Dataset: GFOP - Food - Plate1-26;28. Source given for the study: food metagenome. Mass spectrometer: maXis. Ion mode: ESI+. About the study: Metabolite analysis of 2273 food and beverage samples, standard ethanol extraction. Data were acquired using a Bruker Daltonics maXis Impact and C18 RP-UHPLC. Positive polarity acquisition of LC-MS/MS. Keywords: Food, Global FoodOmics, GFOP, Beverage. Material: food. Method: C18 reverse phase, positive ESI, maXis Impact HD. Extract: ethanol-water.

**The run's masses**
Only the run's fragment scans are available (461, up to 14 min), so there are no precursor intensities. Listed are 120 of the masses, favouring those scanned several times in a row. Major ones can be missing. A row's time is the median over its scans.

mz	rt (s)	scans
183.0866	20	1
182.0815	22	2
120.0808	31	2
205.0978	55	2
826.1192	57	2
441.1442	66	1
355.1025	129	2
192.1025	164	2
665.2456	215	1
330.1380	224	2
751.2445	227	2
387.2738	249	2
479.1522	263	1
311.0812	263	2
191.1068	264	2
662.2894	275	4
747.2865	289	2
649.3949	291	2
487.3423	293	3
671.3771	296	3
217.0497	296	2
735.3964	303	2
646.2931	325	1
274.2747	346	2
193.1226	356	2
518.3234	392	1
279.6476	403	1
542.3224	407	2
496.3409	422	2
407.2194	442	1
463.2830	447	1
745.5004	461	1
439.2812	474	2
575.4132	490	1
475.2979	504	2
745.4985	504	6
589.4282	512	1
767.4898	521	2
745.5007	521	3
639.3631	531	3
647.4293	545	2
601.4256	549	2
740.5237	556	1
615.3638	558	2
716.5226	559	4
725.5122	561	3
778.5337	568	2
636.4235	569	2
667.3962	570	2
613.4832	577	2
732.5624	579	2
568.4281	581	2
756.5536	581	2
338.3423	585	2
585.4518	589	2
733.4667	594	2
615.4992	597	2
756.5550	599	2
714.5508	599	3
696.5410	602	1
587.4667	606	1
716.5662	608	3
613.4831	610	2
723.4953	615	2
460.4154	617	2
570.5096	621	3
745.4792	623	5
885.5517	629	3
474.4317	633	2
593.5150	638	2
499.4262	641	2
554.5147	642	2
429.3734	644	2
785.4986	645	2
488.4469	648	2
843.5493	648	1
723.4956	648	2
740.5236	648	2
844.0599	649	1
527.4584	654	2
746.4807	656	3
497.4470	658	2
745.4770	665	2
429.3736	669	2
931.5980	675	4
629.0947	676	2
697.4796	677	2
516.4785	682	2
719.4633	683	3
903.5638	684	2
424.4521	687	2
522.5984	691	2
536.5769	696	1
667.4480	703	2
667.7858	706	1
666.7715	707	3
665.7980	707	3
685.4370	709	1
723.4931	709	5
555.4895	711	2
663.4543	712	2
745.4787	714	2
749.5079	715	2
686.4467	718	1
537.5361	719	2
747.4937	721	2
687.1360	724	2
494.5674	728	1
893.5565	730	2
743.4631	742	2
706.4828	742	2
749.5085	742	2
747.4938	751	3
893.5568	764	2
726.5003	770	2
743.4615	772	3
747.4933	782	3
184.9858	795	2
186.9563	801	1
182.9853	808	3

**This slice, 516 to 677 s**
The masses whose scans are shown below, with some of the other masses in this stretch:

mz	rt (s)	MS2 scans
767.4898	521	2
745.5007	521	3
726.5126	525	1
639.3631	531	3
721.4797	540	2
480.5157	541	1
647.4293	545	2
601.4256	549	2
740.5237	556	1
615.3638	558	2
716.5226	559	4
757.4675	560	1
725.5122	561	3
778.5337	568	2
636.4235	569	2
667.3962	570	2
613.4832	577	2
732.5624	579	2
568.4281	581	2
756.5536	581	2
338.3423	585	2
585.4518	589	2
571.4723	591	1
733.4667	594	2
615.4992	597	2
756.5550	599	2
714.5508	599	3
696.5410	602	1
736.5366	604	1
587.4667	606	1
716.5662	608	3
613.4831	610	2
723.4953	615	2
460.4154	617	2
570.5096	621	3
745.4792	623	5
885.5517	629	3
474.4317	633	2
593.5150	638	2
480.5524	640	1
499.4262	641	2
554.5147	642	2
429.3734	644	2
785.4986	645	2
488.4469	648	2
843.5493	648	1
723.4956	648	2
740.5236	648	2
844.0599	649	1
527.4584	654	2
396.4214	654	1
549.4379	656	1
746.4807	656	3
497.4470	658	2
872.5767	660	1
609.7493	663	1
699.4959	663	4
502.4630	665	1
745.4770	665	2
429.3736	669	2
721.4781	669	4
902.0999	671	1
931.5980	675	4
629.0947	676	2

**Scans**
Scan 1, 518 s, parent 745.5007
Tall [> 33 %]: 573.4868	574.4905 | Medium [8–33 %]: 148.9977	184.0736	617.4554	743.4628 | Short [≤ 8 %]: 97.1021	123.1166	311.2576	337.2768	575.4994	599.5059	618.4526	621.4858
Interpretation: C40H74O10P+; most likely C40H73O10P as [M+H]+. No structure assigned. Confidence 0.92. Class: Glycerophospholipids.
Peaks:
- 97.1021 C7H13+
- 123.1166 C9H15+
- 311.2576 C19H35O3+
- 573.4868 C37H65O4+
- 599.5059 C39H67O4+
- 617.4554 C34H66O7P+
- 621.4858 C34H70O7P+

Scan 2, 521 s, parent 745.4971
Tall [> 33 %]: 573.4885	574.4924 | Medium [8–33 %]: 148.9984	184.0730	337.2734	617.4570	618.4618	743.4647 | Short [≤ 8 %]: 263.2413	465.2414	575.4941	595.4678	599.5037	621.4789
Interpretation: C40H74O10P+; most likely C40H73O10P as [M+H]+. No structure assigned. Confidence 0.93. Class: Glycerophospholipids.
Peaks:
- 337.2734 C21H37O3+
- 573.4885 C37H65O4+
- 574.4924 C37H66O4+•
- 595.4678 C32H68O7P+
- 599.5037 C39H67O4+
- 617.4570 C34H66O7P+

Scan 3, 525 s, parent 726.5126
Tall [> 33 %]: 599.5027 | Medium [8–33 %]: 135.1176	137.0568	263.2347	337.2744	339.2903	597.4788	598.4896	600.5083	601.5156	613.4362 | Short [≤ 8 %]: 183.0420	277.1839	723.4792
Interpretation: Best ion formula, uncertain: C41H74O8P+. What was isolated is the M+1 isotope of that ion. Confidence 0.53.

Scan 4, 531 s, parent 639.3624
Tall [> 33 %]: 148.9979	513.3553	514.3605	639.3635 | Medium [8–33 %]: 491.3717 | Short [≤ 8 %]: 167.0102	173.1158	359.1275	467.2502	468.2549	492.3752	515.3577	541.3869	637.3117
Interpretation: Best ion formula, uncertain: C32H57NaO9P+. Confidence 0.50.
Peaks:
- 148.9979 C2H7NaO4P+
- 541.3869 C32H54NaO5+ (H3PO4 lost)
- 639.3635 C32H57NaO9P+ (precursor)

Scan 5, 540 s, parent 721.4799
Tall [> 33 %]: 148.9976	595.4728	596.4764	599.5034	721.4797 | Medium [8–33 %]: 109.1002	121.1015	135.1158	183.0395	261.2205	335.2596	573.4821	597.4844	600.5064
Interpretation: C39H71NaO8P+; most likely C39H71O8P as [M+Na]+. No structure assigned. Confidence 0.85.
Peaks:
- 121.1015 C9H13+
- 135.1158 C10H15+
- 148.9976 C2H7NaO4P+
- 261.2205 C18H29O+
- 335.2596 C21H35O3+
- 597.4844 C37H66NaO4+
- 599.5034 C37H68NaO4+
- 721.4797 C39H71NaO8P+ (precursor)

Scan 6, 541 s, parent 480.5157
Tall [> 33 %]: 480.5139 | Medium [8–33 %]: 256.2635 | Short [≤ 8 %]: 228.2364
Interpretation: Best ion formula, uncertain: C32H66NO+. Confidence 0.83.
Chance of each structure for C32H65NO [M+H]+:
- N-octadecyltetradecanamide, CCCCCCCCCCCCCCCCCCNC(=O)CCCCCCCCCCCCC: 0.21
- N-hexadecylhexadecanamide, CCCCCCCCCCCCCCCCNC(=O)CCCCCCCCCCCCCCC: 0.09
- none of these: 0.70
Peaks:
- 256.2635 C16H34NO+
- 480.5139 C32H66NO+ (precursor)

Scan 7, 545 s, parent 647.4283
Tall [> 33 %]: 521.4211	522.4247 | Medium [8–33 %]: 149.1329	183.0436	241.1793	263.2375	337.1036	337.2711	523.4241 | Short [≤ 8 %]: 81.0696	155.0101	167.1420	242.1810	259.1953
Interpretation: C34H64O9P+; most likely C34H63O9P as [M+H]+. No structure assigned. Confidence 0.76.
Chance of each structure for C34H63O9P [M+H]+:
- CCCCCC=CCC=CCCCCCCCC(=O)OC(COC(=O)CCCCCCCCCCO)COP(=O)(O)OCC (in silico): 0.11
- CCCCCC=CCC=CCCCCCCCC(=O)OCC(COP(=O)(O)OCC)OC(=O)CCCCCCCCCCO (in silico): 0.05
- none of these: 0.84
Peaks:
- 81.0696 C6H9+
- 149.1329 C11H17+
- 155.0101 C3H8O5P+
- 183.0436 C12H7O2+
- 241.1793 C14H25O3+
- 263.2375 C18H31O+
- 337.1036 C13H22O8P+
- 521.4211 C32H57O5+

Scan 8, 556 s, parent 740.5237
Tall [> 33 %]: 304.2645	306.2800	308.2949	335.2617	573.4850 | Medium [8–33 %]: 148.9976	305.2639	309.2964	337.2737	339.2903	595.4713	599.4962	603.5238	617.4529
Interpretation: Tentatively LNAPE 18:2/N-18:2, CCCCCC=CCC=CCCCCCCCC(=O)NCCOP(=O)(O)OCC(O)COC(=O)CCCCCCCC=CCC=CCCCCC or a related isomer (C41H74NO8P, [M+H]+). Confidence 0.59. Class: Glycerophospholipids. This scan alone may not settle the call.
Peaks:
- 304.2645 C20H34NO+
- 306.2800 C20H36NO+
- 308.2949 C20H38NO+
- 335.2617 C24H33N+•
- 337.2737 C21H37O3+
- 339.2903 C21H39O3+
- 573.4850 C37H65O4+
- 617.4529 C34H66O7P+

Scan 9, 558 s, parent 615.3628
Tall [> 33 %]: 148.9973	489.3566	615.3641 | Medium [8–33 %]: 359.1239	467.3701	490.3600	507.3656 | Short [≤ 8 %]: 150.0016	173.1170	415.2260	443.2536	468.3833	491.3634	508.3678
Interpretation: C30H57NaO9P+; most likely C30H57O9P as [M+Na]+. No structure assigned. Confidence 0.81.
Chance of each structure for C30H57O9P [M+Na]+:
- CCCCCCCCCCCCCCCC(=O)OCC(COP(=O)(O)OCC)OC(=O)CCCCCCCC=O (in silico): 0.20
- none of these: 0.80
Peaks:
- 148.9973 C2H7NaO4P+
- 359.1239 C14H25NaO7P+
- 467.3701 C26H52NaO5+
- 489.3566 C28H50NaO5+
- 615.3641 C30H57NaO9P+ (precursor)

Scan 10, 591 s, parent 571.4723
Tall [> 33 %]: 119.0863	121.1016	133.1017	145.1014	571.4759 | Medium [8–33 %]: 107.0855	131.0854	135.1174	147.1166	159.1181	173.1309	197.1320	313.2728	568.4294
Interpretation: Low-mass fragments fit 147.1166 C11H15+, 145.1014 C11H13+, 135.1174 C10H15+, 133.1017 C10H13+, 131.0854 C10H11+, 121.1016 C9H13+, 119.0863 C9H11+, 107.0855 C8H11+. No confident formula. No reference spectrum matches.

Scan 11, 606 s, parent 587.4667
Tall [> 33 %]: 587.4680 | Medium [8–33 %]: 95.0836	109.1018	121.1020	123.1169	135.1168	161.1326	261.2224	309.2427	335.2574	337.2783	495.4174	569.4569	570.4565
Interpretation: Best ion formula, uncertain: C37H63O5+.
Peaks:
- 109.1018 C8H13+
- 121.1020 C9H13+
- 123.1169 C9H15+
- 135.1168 C10H15+
- 161.1326 C12H17+
- 261.2224 C18H29O+
- 309.2427 C19H33O3+
- 335.2574 C21H35O3+
- 495.4174 C34H55O2+ (C3H8O3 lost)
- 569.4569 C37H61O4+ (H2O lost)
- 587.4680 C37H63O5+ (precursor)

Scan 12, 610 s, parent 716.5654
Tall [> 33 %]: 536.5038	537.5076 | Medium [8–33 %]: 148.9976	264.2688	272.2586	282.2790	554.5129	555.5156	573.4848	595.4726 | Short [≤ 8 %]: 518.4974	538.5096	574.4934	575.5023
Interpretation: Likely the lipid HexCer 34:1;O3 (C40H77NO9, [M+H]+). This scan alone may not settle the call. Confidence 0.79.
Peaks:
- 264.2688 C18H34N+
- 272.2586 C16H34NO2+
- 282.2790 C18H36NO+
- 536.5038 C34H66NO3+
- 554.5129 C34H68NO4+
- 573.4848 C37H65O4+
- 575.5023 C37H67O4+

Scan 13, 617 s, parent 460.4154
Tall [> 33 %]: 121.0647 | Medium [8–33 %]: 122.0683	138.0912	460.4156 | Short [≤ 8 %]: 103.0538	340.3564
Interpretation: [M+H]+ of C30H53NO2; probably N-Docosanoyltyramine, CCCCCCCCCCCCCCCCCCCCCC(=O)NCCc1ccc(O)cc1 or a near isomer. Confidence 0.83. Class: Phenols.
Chance of each structure for C30H53NO2 [M+H]+:
- N-Docosanoyltyramine, CCCCCCCCCCCCCCCCCCCCCC(=O)NCCc1ccc(O)cc1: 0.50
- none of these: 0.50
Peaks:
- 121.0647 C8H9O+
- 138.0912 C8H12NO+
- 460.4156 C30H54NO2+ (precursor)

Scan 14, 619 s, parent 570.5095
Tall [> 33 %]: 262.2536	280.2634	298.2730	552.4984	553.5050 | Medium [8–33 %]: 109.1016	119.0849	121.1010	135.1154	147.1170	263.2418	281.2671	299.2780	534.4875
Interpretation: C34H68NO5+; most likely C34H67NO5 as [M+H]+. No structure assigned. Confidence 0.97.
Peaks:
- 109.1016 C8H13+
- 119.0849 C9H11+
- 121.1010 C9H13+
- 147.1170 C11H15+
- 262.2536 C18H32N+
- 280.2634 C18H34NO+
- 298.2730 C18H36NO2+
- 534.4875 C34H64NO3+ (2 H2O lost)
- 552.4984 C34H66NO4+ (H2O lost)

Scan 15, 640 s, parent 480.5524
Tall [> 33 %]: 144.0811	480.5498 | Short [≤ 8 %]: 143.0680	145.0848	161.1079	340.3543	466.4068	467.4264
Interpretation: Best ion formula, uncertain: C33H70N+. This scan alone may not settle the call.

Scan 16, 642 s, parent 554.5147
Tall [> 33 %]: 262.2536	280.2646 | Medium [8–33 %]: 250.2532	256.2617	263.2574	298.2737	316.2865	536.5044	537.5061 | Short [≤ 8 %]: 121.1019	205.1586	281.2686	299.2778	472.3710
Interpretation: A weak lead: Cer 34:1;O3, C34H67NO4, [M+H]+. Confidence 0.59.
Peaks:
- 121.1019 C9H13+
- 205.1586 C14H21O+
- 250.2532 C17H32N+
- 262.2536 C18H32N+
- 280.2646 C18H34NO+
- 298.2737 C18H36NO2+
- 536.5044 C34H66NO3+ (H2O lost)

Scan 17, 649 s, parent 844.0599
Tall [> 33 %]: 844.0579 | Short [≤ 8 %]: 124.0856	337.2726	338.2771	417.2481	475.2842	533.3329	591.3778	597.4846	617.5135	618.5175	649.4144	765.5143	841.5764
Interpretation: No confident formula. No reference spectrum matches.

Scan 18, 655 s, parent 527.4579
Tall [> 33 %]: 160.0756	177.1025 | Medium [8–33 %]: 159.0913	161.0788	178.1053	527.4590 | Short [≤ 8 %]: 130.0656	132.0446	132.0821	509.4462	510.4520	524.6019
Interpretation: [M+H]+ of C34H58N2O2; probably N-lignoceroyl-5-hydroxytryptamide, CCCCCCCCCCCCCCCCCCCCCCCC(=O)NCCc1c[nH]c2ccc(O)cc12 or a near isomer. Confidence 0.79. Class: Indoles and derivatives.
Peaks:
- 159.0913 C10H11N2+
- 160.0756 C10H10NO+
- 177.1025 C10H13N2O+
- 527.4590 C34H59N2O2+ (precursor)

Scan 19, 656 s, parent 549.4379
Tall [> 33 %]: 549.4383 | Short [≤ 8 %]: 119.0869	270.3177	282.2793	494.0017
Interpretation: The ion is C34H58N2NaO2+. Another ion of the same compound would help confirm this.

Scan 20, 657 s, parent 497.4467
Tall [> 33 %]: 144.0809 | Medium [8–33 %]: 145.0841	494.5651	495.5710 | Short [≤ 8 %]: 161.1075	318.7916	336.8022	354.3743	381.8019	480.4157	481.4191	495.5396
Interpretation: Tentatively Tricosanoic acid tryptamide, CCCCCCCCCCCCCCCCCCCCCCC(=O)NCCc1c[nH]c2ccccc12 or a related isomer (C33H56N2O, [M+H]+). Confidence 0.62. Class: Indoles and derivatives.
Peaks:
- 144.0809 C10H10N+
- 161.1075 C10H13N2+

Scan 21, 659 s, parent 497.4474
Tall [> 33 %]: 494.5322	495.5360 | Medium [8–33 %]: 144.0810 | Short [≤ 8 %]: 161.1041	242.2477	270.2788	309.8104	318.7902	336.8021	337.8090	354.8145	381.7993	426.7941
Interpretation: The ion is C33H57N2O+. This scan alone may not settle the call. Some main peaks are unassigned, so the spectrum may be mixed.

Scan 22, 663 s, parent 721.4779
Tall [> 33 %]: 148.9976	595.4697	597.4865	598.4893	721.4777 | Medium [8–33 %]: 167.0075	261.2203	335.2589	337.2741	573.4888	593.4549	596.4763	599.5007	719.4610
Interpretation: C39H71NaO8P+; most likely C39H71O8P as [M+Na]+. No structure assigned. Confidence 0.74.
Peaks:
- 148.9976 C2H7NaO4P+
- 167.0075 C2H9NaO5P+
- 335.2589 C21H35O3+
- 337.2741 C21H37O3+
- 573.4888 C37H65O4+
- 597.4865 C37H66NaO4+
- 599.5007 C37H68NaO4+
- 721.4777 C39H71NaO8P+ (precursor)

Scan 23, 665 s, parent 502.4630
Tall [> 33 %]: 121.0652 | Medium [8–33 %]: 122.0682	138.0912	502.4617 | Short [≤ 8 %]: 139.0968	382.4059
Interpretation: [M+H]+ of C33H59NO2; probably N-[2-(4-hydroxyphenyl)ethyl]pentacosanamide, CCCCCCCCCCCCCCCCCCCCCCCCC(=O)NCCc1ccc(O)cc1 or a near isomer. Confidence 0.80. Class: Phenols.
Chance of each structure for C33H59NO2 [M+H]+:
- N-[2-(4-hydroxyphenyl)ethyl]pentacosanamide, CCCCCCCCCCCCCCCCCCCCCCCCC(=O)NCCc1ccc(O)cc1: 0.39
- none of these: 0.61
Peaks:
- 121.0652 C8H9O+
- 138.0912 C8H12NO+
- 502.4617 C33H60NO2+ (precursor)

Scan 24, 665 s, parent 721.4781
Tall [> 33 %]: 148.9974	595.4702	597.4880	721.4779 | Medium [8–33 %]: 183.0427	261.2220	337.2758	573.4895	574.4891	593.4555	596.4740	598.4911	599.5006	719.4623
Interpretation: [M+Na]+ of C39H71O8P; probably CCC=CCC=CCC=CCCCCCCCC(=O)OC(COC(=O)CCCCCCCCCCCCCCC)COP(=O)(O)OCC or a near isomer. Confidence 0.89. Class: Glycerophospholipids.
Chance of each structure for C39H71O8P [M+Na]+:
- CCC=CCC=CCC=CCCCCCCCC(=O)OC(COC(=O)CCCCCCCCCCCCCCC)COP(=O)(O)OCC: 0.36
- CCCC=CCC=CCCCCCCCC(=O)OC(COC(=O)CCCCCCCC=CCCCCCCCC)COP(=O)(O)OCC: 0.04
- CCC=CCC=CCC=CCCCCCCCCCC(=O)OC(COC(=O)CCCCCCCCCCCCC)COP(=O)(O)OCC: 0.03
- none of these: 0.57
Peaks:
- 148.9974 C2H7NaO4P+
- 261.2220 C18H29O+
- 573.4895 C37H65O4+
- 597.4880 C37H66NaO4+
- 599.5006 C37H68NaO4+
- 721.4779 C39H71NaO8P+ (precursor)

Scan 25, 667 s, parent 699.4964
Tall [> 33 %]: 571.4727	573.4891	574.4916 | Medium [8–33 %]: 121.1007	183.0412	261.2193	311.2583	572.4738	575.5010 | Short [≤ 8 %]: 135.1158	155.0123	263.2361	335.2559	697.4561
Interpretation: Tentatively CCC=CCC=CCC=CCCCCCCCC(=O)OC(COC(=O)CCCCCCCCCCCCCCC)COP(=O)(O)OCC or a related isomer (C39H71O8P, [M+H]+). Confidence 0.64. Class: Glycerophospholipids.
Peaks:
- 121.1007 C9H13+
- 183.0412 C5H12O5P+
- 263.2361 C18H31O+
- 311.2583 C19H35O3+
- 571.4727 C37H63O4+
- 573.4891 C37H65O4+
- 575.5010 C37H67O4+

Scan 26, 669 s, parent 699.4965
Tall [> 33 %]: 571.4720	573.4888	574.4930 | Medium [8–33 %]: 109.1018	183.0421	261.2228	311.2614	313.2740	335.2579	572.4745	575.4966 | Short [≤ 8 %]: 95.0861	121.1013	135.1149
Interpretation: Tentatively CCC=CCC=CCC=CCCCCCCCC(=O)OC(COC(=O)CCCCCCCCCCCCCCC)COP(=O)(O)OCC or a related isomer (C39H71O8P, [M+H]+). Confidence 0.65. Class: Glycerophospholipids.
Peaks:
- 95.0861 C7H11+
- 109.1018 C8H13+
- 121.1013 C9H13+
- 183.0421 C5H12O5P+
- 313.2740 C19H37O3+
- 335.2579 C21H35O3+
- 571.4720 C37H63O4+
- 573.4888 C37H65O4+

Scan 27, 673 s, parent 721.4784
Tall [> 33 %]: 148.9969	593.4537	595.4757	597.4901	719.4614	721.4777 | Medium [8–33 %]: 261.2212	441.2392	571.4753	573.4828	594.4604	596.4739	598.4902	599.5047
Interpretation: C39H71NaO8P+; most likely C39H71O8P as [M+Na]+. No structure assigned. Confidence 0.74.
Peaks:
- 148.9969 C2H7NaO4P+
- 261.2212 C18H29O+
- 573.4828 C35H66NaO4+
- 598.4902 C37H67NaO4+•
- 721.4777 C39H71NaO8P+ (precursor)

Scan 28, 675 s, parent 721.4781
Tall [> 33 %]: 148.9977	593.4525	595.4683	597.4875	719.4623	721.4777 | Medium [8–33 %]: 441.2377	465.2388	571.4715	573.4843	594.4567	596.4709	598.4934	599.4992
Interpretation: C39H71NaO8P+; most likely C39H71O8P as [M+Na]+. No structure assigned. Confidence 0.74.
Peaks:
- 148.9977 C2H7NaO4P+
- 465.2388 C23H39NaO6P+
- 573.4843 C35H66NaO4+
- 597.4875 C37H66NaO4+
- 599.4992 C37H68NaO4+
- 721.4777 C39H71NaO8P+ (precursor)

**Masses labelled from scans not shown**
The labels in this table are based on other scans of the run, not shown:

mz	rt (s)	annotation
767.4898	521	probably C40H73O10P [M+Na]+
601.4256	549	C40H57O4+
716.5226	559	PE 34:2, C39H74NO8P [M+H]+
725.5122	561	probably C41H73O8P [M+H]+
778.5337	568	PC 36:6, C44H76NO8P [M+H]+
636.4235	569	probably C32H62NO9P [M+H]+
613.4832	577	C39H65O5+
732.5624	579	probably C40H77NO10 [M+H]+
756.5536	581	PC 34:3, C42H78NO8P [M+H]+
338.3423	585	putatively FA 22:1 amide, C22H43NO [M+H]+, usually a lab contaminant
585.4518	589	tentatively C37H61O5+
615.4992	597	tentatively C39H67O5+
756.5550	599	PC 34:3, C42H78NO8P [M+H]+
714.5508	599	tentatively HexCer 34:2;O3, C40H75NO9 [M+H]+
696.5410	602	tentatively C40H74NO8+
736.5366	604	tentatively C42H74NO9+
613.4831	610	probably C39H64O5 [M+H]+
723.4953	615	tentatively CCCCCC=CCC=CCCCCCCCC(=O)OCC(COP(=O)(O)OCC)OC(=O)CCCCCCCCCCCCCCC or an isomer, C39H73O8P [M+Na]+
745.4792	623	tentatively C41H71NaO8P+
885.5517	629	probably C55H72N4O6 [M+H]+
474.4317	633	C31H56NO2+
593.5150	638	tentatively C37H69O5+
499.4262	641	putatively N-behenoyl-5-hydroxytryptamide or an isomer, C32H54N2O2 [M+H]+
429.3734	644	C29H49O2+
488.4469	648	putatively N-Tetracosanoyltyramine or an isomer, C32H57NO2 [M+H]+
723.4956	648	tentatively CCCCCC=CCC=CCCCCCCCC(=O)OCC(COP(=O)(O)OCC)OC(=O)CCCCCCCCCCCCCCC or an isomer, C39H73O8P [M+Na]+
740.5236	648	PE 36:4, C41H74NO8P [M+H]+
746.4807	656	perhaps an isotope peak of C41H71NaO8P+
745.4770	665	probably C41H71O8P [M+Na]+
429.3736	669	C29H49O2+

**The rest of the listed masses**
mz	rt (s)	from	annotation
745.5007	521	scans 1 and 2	probably C40H73O10P [M+H]+
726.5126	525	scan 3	perhaps an isotope peak of C41H74O8P+
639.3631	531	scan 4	tentatively C32H57NaO9P+
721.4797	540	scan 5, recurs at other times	probably C39H71O8P [M+Na]+ (perhaps background, or a peak's tail)
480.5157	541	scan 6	tentatively C32H66NO+
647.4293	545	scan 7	probably C34H63O9P [M+H]+
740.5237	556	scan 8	tentatively LNAPE 18:2/N-18:2 or an isomer, C41H74NO8P [M+H]+
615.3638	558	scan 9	probably C30H57O9P [M+Na]+
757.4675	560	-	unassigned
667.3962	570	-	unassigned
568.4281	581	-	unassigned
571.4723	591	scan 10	unassigned
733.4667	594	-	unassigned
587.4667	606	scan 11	tentatively C37H63O5+
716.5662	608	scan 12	likely HexCer 34:1;O3, C40H77NO9 [M+H]+
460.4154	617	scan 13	likely N-Docosanoyltyramine or an isomer, C30H53NO2 [M+H]+
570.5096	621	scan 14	probably C34H67NO5 [M+H]+
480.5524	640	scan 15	tentatively C33H70N+
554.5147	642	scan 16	tentatively Cer 34:1;O3, C34H67NO4 [M+H]+
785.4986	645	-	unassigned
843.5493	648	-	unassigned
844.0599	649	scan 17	unassigned
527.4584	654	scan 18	likely N-lignoceroyl-5-hydroxytryptamide or an isomer, C34H58N2O2 [M+H]+
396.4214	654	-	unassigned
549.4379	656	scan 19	probably C34H58N2NaO2+
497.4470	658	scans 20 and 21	tentatively Tricosanoic acid tryptamide or an isomer, C33H56N2O [M+H]+
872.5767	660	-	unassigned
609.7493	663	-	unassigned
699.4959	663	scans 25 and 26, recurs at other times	tentatively CCC=CCC=CCC=CCCCCCCCC(=O)OC(COC(=O)CCCCCCCCCCCCCCC)COP(=O)(O)OCC or an isomer, C39H71O8P [M+H]+ (perhaps background, or a peak's tail)
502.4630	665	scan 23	likely N-[2-(4-hydroxyphenyl)ethyl]pentacosanamide or an isomer, C33H59NO2 [M+H]+
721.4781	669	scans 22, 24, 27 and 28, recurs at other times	likely CCC=CCC=CCC=CCCCCCCCC(=O)OC(COC(=O)CCCCCCCCCCCCCCC)COP(=O)(O)OCC or an isomer, C39H71O8P [M+Na]+ (perhaps background, or a peak's tail)
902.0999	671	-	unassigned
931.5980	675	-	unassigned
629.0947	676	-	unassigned